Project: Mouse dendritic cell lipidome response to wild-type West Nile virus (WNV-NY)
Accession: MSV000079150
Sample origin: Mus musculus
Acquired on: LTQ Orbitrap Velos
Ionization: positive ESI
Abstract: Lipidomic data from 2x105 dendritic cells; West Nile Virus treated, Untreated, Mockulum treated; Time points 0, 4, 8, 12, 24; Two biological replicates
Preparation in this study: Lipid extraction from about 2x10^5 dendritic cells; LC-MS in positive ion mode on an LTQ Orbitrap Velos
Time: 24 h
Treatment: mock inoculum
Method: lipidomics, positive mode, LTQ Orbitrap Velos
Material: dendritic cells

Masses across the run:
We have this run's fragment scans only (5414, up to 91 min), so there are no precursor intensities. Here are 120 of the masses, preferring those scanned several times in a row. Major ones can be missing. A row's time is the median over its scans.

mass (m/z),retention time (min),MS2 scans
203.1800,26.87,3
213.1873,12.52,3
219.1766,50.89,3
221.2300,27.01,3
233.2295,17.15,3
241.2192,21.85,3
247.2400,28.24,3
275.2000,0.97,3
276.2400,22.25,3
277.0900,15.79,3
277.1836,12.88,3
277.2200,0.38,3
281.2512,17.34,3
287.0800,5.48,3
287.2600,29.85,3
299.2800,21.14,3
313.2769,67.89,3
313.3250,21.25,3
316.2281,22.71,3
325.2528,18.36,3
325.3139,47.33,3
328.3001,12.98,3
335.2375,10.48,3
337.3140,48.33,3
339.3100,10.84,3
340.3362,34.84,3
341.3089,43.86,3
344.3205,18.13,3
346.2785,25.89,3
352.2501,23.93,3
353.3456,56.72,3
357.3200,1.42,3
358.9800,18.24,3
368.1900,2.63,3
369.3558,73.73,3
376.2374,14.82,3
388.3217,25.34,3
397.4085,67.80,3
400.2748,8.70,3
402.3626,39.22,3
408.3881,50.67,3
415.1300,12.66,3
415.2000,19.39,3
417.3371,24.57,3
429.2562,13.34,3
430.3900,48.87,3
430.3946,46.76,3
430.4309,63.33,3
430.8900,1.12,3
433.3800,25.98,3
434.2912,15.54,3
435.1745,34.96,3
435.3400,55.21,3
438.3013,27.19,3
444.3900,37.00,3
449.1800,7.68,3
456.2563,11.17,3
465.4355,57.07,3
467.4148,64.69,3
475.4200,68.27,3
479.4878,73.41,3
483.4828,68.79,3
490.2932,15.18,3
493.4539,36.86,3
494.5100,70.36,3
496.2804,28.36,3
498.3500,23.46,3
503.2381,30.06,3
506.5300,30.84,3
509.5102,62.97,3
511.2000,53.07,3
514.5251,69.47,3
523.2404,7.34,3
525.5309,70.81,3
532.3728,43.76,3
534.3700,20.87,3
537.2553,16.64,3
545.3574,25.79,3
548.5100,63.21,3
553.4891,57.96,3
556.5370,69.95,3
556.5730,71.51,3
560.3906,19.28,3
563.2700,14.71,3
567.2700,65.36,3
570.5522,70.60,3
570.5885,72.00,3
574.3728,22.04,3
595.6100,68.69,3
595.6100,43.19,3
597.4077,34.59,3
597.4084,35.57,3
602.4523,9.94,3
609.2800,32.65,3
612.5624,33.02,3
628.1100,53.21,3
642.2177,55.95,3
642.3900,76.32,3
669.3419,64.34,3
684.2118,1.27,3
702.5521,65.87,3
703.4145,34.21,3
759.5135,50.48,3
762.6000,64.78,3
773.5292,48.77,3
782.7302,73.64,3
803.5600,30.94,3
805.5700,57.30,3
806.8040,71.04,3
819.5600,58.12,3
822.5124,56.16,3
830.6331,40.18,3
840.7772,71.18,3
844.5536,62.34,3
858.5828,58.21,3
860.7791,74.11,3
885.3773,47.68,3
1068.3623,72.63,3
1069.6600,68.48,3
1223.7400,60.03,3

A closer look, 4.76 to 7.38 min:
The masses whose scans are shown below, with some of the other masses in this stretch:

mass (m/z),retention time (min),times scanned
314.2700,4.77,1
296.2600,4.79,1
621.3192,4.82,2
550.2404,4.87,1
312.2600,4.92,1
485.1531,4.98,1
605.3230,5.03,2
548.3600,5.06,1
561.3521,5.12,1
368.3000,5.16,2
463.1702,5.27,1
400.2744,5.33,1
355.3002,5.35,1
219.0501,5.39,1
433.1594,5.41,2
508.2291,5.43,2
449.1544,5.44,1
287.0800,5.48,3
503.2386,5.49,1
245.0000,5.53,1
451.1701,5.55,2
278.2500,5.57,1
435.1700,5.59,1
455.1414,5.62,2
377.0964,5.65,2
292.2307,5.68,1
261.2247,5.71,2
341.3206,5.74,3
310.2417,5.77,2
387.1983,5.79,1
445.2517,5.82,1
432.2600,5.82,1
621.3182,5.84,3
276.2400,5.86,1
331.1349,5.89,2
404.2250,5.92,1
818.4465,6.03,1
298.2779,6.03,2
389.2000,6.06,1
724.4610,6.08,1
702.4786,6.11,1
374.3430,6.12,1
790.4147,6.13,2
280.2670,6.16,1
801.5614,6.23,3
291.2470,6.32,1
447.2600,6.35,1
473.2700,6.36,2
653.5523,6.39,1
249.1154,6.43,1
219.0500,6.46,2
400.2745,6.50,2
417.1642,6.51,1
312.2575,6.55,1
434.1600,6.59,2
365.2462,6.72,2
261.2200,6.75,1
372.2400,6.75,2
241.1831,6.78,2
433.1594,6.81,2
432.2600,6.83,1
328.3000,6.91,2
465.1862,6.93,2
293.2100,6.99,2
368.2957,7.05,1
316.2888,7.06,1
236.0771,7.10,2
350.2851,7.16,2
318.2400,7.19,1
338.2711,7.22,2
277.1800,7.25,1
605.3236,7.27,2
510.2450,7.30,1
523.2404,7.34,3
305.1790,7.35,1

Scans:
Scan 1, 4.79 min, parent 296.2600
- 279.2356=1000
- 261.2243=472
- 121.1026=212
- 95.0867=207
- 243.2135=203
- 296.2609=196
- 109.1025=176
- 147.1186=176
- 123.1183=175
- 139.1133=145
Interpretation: Composition C18H34NO2+; not identified further. (p = 1.00).
Fragment ions:
95.0867 C7H11+
109.1025 C8H13+
121.1026 C9H13+
123.1183 C9H15+
139.1133 C9H15O+
147.1186 C11H15+
243.2135 C18H27+ (loss of 2 H2O + NH3)
261.2243 C18H29O+ (loss of H2O + NH3)
279.2356 C18H31O2+ (loss of NH3)
296.2609 precursor

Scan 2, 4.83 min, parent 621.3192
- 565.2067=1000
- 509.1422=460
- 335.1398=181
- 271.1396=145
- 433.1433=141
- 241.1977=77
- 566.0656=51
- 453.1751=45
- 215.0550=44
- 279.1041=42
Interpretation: Composition C33H51O7P2+; not identified further. A better scan would help confirm this. Some main peaks are unassigned, so the spectrum may be mixed.

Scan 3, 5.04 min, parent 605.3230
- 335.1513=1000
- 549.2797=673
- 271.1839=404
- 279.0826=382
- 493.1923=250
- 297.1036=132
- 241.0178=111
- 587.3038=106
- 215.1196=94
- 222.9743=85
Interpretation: Composition C33H51O6P2+; not identified further. A better scan would help confirm this.

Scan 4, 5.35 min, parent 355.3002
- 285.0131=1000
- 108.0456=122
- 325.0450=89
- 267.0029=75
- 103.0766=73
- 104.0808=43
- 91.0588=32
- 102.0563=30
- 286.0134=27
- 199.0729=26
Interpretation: Likely siloxane background ion. (p = 0.95)

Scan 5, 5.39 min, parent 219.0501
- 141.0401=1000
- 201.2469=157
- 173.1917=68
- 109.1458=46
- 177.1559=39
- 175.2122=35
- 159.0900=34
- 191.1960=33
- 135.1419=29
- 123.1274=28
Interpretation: Ion formula probably C12H11O2S+. A better scan would help confirm this. Some main peaks are unassigned, so the spectrum may be mixed.

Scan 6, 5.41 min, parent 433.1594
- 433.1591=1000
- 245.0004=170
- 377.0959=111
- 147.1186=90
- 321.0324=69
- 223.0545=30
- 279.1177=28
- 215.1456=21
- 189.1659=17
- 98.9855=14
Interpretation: Small ions: 147.1186 C11H15+. No formula scored well. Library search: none.

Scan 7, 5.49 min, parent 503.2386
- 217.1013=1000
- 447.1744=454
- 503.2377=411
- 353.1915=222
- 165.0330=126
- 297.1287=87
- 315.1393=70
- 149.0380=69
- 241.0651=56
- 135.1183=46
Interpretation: Candidate ion formulas, none certain: C24H41O7P2+ 0.14. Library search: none.

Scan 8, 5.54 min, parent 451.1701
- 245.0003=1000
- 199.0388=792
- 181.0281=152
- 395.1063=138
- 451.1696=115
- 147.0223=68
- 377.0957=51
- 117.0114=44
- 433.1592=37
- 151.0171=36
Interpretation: Ion formula probably C19H33O8P2+. (p = 0.51).
Fragment ions:
147.0223 C5H8O3P+
181.0281 C5H10O5P+
245.0003 C5H11O7P2+
377.0957 C15H23O7P2+ (loss of C4H10O)
395.1063 C15H25O8P2+ (loss of C4H8)
451.1696 precursor

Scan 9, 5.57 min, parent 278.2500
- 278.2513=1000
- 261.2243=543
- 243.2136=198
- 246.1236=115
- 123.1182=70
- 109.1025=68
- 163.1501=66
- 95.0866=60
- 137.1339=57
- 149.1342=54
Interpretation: Composition C18H32NO+; not identified further. (p = 0.99).
Fragment ions:
95.0866 C7H11+
109.1025 C8H13+
123.1182 C9H15+
137.1339 C10H17+
149.1342 C11H17+
163.1501 C12H19+
243.2136 C18H27+ (loss of H2O + NH3)
261.2243 C18H29O+ (loss of NH3)
278.2513 precursor

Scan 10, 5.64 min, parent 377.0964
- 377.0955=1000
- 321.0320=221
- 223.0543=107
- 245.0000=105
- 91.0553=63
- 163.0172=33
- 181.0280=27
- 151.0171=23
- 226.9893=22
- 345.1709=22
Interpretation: Likely metal adduct ion. (p = 0.66)

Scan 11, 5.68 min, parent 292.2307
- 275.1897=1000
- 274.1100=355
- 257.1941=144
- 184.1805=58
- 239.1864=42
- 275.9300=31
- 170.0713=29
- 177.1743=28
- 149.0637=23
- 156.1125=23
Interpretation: Ion formula probably C18H30NO2+. A better scan would help confirm this.

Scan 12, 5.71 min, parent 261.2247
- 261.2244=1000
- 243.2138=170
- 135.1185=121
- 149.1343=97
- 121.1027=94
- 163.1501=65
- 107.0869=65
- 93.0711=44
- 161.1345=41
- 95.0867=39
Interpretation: A weak lead: FA 18:3, C18H30O2, [M+H-H2O]+. (p = 0.53).
Fragment ions:
93.0711 C7H9+
95.0867 C7H11+
107.0869 C8H11+
121.1027 C9H13+
135.1185 C10H15+
149.1343 C11H17+
161.1345 C12H17+
163.1501 C12H19+ (loss of C6H10O)
243.2138 C18H27+ (loss of H2O)
261.2244 precursor

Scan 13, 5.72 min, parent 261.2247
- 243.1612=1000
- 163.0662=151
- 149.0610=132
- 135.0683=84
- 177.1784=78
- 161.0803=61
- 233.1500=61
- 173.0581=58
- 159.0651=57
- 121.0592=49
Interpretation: Composition C18H29O+; not identified further. A better scan would help confirm this. Some main peaks are unassigned, so the spectrum may be mixed.

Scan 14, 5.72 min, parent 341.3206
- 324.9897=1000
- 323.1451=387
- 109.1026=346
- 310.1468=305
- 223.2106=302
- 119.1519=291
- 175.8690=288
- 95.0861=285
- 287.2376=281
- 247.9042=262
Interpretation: Small ions: 109.1026 C8H13+, 95.0861 C7H11+. No formula scored well. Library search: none.

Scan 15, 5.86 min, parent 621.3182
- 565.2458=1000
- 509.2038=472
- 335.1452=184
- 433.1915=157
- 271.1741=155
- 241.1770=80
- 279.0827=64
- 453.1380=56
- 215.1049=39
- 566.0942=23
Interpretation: Composition C33H51O7P2+; not identified further. A better scan would help confirm this.

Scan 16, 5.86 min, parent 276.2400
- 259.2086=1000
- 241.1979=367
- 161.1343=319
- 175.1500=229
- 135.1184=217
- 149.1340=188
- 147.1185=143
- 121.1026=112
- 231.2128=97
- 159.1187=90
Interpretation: No formula scored well. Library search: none.

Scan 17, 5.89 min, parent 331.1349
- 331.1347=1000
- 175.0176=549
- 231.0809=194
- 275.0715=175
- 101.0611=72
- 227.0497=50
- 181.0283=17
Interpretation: Ion formula probably C15H24O6P+. (p = 0.50).
Fragment ions:
101.0611 C5H9O2+
175.0176 C6H8O4P+
227.0497 C10H12O4P+
231.0809 C10H16O4P+
275.0715 C11H16O6P+ (loss of C4H8)
331.1347 precursor
Possible structures for C15H23O6P [M+H]+ (probability):
CCCCOP(=O)(OCC1(CO)COC1)Oc1ccccc1 (in silico), p=0.15
other, p=0.85

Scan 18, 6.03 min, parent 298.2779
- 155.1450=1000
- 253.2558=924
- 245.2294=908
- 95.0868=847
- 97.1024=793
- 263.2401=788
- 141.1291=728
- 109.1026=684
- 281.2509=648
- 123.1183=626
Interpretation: Composition C18H36NO2+; not identified further. (p = 1.00).
Fragment ions:
95.0868 C7H11+
97.1024 C7H13+
109.1026 C8H13+
123.1183 C9H15+
141.1291 C9H17O+
155.1450 C10H19O+
245.2294 C18H29+ (loss of 2 H2O + NH3)
253.2558 C17H33O+ (loss of CH3NO)
263.2401 C18H31O+ (loss of H2O + NH3)
281.2509 C18H33O2+ (loss of NH3)

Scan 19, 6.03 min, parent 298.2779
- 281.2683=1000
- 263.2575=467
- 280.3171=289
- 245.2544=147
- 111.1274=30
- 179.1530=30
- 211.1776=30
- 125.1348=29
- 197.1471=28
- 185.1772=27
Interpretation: Composition C18H36NO2+; not identified further. A better scan would help confirm this. Some main peaks are unassigned, so the spectrum may be mixed.

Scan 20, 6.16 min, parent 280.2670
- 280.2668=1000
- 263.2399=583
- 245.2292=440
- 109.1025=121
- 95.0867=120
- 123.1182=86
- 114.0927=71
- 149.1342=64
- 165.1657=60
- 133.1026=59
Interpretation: A weak lead: FA 18:2 amide, C18H33NO, [M+H]+. (p = 0.58).
Fragment ions:
95.0867 C7H11+
109.1025 C8H13+
114.0927 C6H12NO+
123.1182 C9H15+
133.1026 C10H13+
149.1342 C11H17+
165.1657 C12H21+
245.2292 C18H29+ (loss of H2O + NH3)
263.2399 C18H31O+ (loss of NH3)
280.2668 precursor

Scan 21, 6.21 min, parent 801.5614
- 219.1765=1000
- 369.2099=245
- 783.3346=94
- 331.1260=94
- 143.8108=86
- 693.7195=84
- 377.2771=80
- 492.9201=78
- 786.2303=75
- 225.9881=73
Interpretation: Tentatively Irganox 3114, CC(C)(C)c1cc(Cn2c(=O)n(Cc3cc(C(C)(C)C)c(O)c(C(C)(C)C)c3)c(=O)n(Cc3cc(C(C)(C)C)c(O)c(C(C)(C)C)c3)c2=O)cc(C(C)(C)C)c1O (C48H69N3O6, [M+NH4]+). (p = 0.52).
Fragment ions:
219.1765 C15H23O+
331.1260 C24H15N2+
369.2099 C23H29O4+
Possible structures for C48H69N3O6 [M+NH4]+ (probability):
Irganox 3114, CC(C)(C)c1cc(Cn2c(=O)n(Cc3cc(C(C)(C)C)c(O)c(C(C)(C)C)c3)c(=O)n(Cc3cc(C(C)(C)C)c(O)c(C(C)(C)C)c3)c2=O)cc(C(C)(C)C)c1O, p=0.52
other, p=0.48

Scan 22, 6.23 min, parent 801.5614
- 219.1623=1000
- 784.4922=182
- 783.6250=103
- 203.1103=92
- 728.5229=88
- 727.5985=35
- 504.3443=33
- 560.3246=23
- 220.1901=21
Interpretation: Tentatively Irganox 3114, CC(C)(C)c1cc(Cn2c(=O)n(Cc3cc(C(C)(C)C)c(O)c(C(C)(C)C)c3)c(=O)n(Cc3cc(C(C)(C)C)c(O)c(C(C)(C)C)c3)c2=O)cc(C(C)(C)C)c1O or a related isomer (C48H69N3O6, [M+NH4]+). A better scan would help confirm this. (p = 0.67).
Possible structures for C48H69N3O6 [M+NH4]+ (probability):
Irganox 3114, CC(C)(C)c1cc(Cn2c(=O)n(Cc3cc(C(C)(C)C)c(O)c(C(C)(C)C)c3)c(=O)n(Cc3cc(C(C)(C)C)c(O)c(C(C)(C)C)c3)c2=O)cc(C(C)(C)C)c1O, p=0.33
other, p=0.67

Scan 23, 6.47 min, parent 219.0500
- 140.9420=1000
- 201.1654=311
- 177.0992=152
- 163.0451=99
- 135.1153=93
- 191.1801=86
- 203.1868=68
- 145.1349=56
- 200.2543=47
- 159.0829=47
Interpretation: Composition C12H11O2S+; not identified further. A better scan would help confirm this. Some main peaks are unassigned, so the spectrum may be mixed.

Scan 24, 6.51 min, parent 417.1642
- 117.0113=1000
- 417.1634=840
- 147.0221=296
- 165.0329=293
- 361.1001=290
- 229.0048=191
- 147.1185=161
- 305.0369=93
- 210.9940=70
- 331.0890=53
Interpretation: Tentatively CC(C)(C)c1ccc(OP2OCC3(COP(O)OC3)CO2)c(C(C)(C)C)c1 or a related isomer (C19H30O6P2, [M+H]+). (p = 0.52).
Fragment ions:
147.0221 C5H8O3P+
147.1185 C11H15+
210.9940 C5H9O5P2+
229.0048 C5H11O6P2+
305.0369 C11H15O6P2+
331.0890 C14H21O5P2+ (loss of C5H10O)
361.1001 C15H23O6P2+ (loss of C4H8)
417.1634 precursor
Possible structures for C19H30O6P2 [M+H]+ (probability):
CC(C)(C)c1ccc(OP2OCC3(COP(O)OC3)CO2)c(C(C)(C)C)c1, p=0.35
CC(C)(C)c1cccc(C(C)(C)C)c1OP1OCC2(COP(O)OC2)CO1 (in silico), p=0.03
other, p=0.62

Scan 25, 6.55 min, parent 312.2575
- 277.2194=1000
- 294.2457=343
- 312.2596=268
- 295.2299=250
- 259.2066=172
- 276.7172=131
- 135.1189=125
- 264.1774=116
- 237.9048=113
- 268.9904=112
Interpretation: Ion formula probably C18H34NO3+. A better scan would help confirm this. (p = 0.89).
Fragment ions:
135.1189 C10H15+
277.2194 C18H29O2+ (loss of H2O + NH3)
294.2457 C18H32NO2+ (loss of H2O)
295.2299 C18H31O3+ (loss of NH3)
312.2596 precursor

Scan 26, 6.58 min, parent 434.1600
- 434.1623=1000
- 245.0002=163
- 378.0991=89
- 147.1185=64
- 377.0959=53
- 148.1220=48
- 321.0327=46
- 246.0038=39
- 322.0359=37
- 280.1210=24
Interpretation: Mass differences fit C4H8 to 378.0991. Small ions: 147.1185 C11H15+. No formula scored well. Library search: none.

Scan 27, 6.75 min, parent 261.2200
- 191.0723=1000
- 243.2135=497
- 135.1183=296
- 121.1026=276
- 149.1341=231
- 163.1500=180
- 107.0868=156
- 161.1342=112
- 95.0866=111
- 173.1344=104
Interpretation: Small ions: 95.0866 C7H11+. No formula scored well. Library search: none.

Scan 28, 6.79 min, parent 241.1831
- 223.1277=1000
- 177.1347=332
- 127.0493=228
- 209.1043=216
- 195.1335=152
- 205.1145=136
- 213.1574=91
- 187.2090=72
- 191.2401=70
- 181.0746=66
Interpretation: Composition C14H25O3+; not identified further. A better scan would help confirm this. Some main peaks are unassigned, so the spectrum may be mixed.

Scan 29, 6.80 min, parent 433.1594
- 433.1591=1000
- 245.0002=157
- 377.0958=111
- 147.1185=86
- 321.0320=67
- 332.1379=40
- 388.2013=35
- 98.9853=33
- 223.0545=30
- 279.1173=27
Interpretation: Small ions: 147.1185 C11H15+. No formula scored well. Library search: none.

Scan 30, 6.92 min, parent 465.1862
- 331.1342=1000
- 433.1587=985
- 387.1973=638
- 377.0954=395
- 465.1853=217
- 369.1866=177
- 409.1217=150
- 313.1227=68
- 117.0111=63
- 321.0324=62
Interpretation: Candidate ion formulas, none certain: C20H35O8P2+ 0.16. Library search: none.

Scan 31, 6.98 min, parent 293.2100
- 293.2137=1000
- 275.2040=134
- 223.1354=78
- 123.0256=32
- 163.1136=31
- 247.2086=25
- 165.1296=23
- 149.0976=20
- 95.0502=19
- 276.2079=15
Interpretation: No formula scored well. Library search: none.

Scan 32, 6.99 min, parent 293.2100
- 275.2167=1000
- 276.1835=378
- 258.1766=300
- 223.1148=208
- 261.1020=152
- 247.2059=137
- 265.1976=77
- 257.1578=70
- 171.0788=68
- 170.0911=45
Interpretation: Mass differences fit NH3 to 276.1835, CH2O2 to 247.2059. No formula scored well. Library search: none.

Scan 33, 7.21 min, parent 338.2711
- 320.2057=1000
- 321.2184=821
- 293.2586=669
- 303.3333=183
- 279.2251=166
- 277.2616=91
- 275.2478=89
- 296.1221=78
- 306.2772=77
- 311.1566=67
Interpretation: Ion formula probably C20H36NO3+. Some main peaks are unassigned, so the spectrum may be mixed.

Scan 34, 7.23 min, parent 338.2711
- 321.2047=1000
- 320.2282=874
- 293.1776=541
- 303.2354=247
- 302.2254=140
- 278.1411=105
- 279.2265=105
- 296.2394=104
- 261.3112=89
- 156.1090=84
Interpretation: Ion formula probably C20H36NO3+. Some main peaks are unassigned, so the spectrum may be mixed.

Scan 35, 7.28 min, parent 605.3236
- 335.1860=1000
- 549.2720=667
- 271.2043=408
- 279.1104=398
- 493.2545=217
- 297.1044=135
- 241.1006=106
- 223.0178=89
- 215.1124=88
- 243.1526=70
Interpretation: Composition C33H51O6P2+; not identified further. A better scan would help confirm this.

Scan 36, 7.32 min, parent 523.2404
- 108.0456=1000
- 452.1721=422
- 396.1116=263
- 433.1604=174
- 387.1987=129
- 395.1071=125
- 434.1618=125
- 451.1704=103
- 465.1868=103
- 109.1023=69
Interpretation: Small ions: 109.1023 C8H13+. No formula scored well. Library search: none.

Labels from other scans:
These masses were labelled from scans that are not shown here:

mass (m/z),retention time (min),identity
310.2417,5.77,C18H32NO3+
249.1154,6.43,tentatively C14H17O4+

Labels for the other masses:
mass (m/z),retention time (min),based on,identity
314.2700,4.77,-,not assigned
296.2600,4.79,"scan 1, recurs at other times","C18H34NO2+ (perhaps background, or a peak's tail)"
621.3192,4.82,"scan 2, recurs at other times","probably C33H51O7P2+ (the spectrum may be mixed) (perhaps background, or a peak's tail)"
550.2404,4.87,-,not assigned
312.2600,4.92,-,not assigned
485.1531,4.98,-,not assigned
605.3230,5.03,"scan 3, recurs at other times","probably C33H51O6P2+ (perhaps background, or a peak's tail)"
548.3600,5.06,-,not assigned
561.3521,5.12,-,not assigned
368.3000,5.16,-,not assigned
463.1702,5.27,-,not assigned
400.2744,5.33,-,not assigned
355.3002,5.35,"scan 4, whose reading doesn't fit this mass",not assigned
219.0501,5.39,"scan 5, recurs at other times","tentatively C12H11O2S+ (the spectrum may be mixed) (perhaps background, or a peak's tail)"
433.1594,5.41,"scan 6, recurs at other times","not assigned (perhaps background, or a peak's tail)"
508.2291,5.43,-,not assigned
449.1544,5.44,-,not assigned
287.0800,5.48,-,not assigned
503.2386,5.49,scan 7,not assigned
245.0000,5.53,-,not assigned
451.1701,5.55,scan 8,tentatively C19H33O8P2+
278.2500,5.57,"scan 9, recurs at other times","C18H32NO+ (perhaps background, or a peak's tail)"
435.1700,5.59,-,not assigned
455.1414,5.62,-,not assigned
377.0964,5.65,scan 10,probably a metal adduct ion
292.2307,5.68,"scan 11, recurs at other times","tentatively C18H30NO2+ (perhaps background, or a peak's tail)"
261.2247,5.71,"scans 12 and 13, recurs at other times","tentatively FA 18:3, C18H30O2 [M+H-H2O]+ (perhaps background, or a peak's tail)"
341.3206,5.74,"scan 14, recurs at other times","not assigned (perhaps background, or a peak's tail)"
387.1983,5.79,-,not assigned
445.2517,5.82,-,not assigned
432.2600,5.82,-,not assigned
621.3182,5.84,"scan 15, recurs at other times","probably C33H51O7P2+ (perhaps background, or a peak's tail)"
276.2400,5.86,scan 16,not assigned
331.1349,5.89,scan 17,tentatively C15H24O6P+
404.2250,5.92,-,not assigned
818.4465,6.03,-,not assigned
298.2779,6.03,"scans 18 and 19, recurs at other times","C18H36NO2+ (perhaps background, or a peak's tail)"
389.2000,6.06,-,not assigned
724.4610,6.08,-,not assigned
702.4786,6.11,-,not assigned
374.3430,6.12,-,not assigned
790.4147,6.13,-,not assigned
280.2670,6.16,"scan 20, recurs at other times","tentatively FA 18:2 amide, C18H33NO [M+H]+ (perhaps background, or a peak's tail)"
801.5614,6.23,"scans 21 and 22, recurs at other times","tentatively Irganox 3114, C48H69N3O6 [M+NH4]+, usually a lab contaminant (perhaps background, or a peak's tail)"
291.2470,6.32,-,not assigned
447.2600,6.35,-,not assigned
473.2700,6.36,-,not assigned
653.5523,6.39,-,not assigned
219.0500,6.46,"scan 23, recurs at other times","probably C12H11O2S+ (the spectrum may be mixed) (perhaps background, or a peak's tail)"
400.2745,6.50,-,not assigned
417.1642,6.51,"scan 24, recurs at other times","tentatively CC(C)(C)c1ccc(OP2OCC3(COP(O)OC3)CO2)c(C(C)(C)C)c1 or an isomer, C19H30O6P2 [M+H]+, usually a lab contaminant (perhaps background, or a peak's tail)"
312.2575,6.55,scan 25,tentatively C18H34NO3+
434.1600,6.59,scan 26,not assigned
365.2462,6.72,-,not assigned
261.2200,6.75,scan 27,not assigned
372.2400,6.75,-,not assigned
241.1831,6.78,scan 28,probably C14H25O3+ (the spectrum may be mixed)
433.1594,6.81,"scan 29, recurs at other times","not assigned (perhaps background, or a peak's tail)"
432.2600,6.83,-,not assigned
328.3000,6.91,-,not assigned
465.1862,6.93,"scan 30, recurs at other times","not assigned (perhaps background, or a peak's tail)"
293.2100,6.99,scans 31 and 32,not assigned
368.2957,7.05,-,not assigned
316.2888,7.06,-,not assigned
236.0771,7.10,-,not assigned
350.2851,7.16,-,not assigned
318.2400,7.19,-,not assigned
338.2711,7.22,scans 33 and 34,tentatively C20H36NO3+ (the spectrum may be mixed)
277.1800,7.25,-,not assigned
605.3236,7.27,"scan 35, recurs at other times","probably C33H51O6P2+ (perhaps background, or a peak's tail)"
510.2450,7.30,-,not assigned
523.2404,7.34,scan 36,not assigned
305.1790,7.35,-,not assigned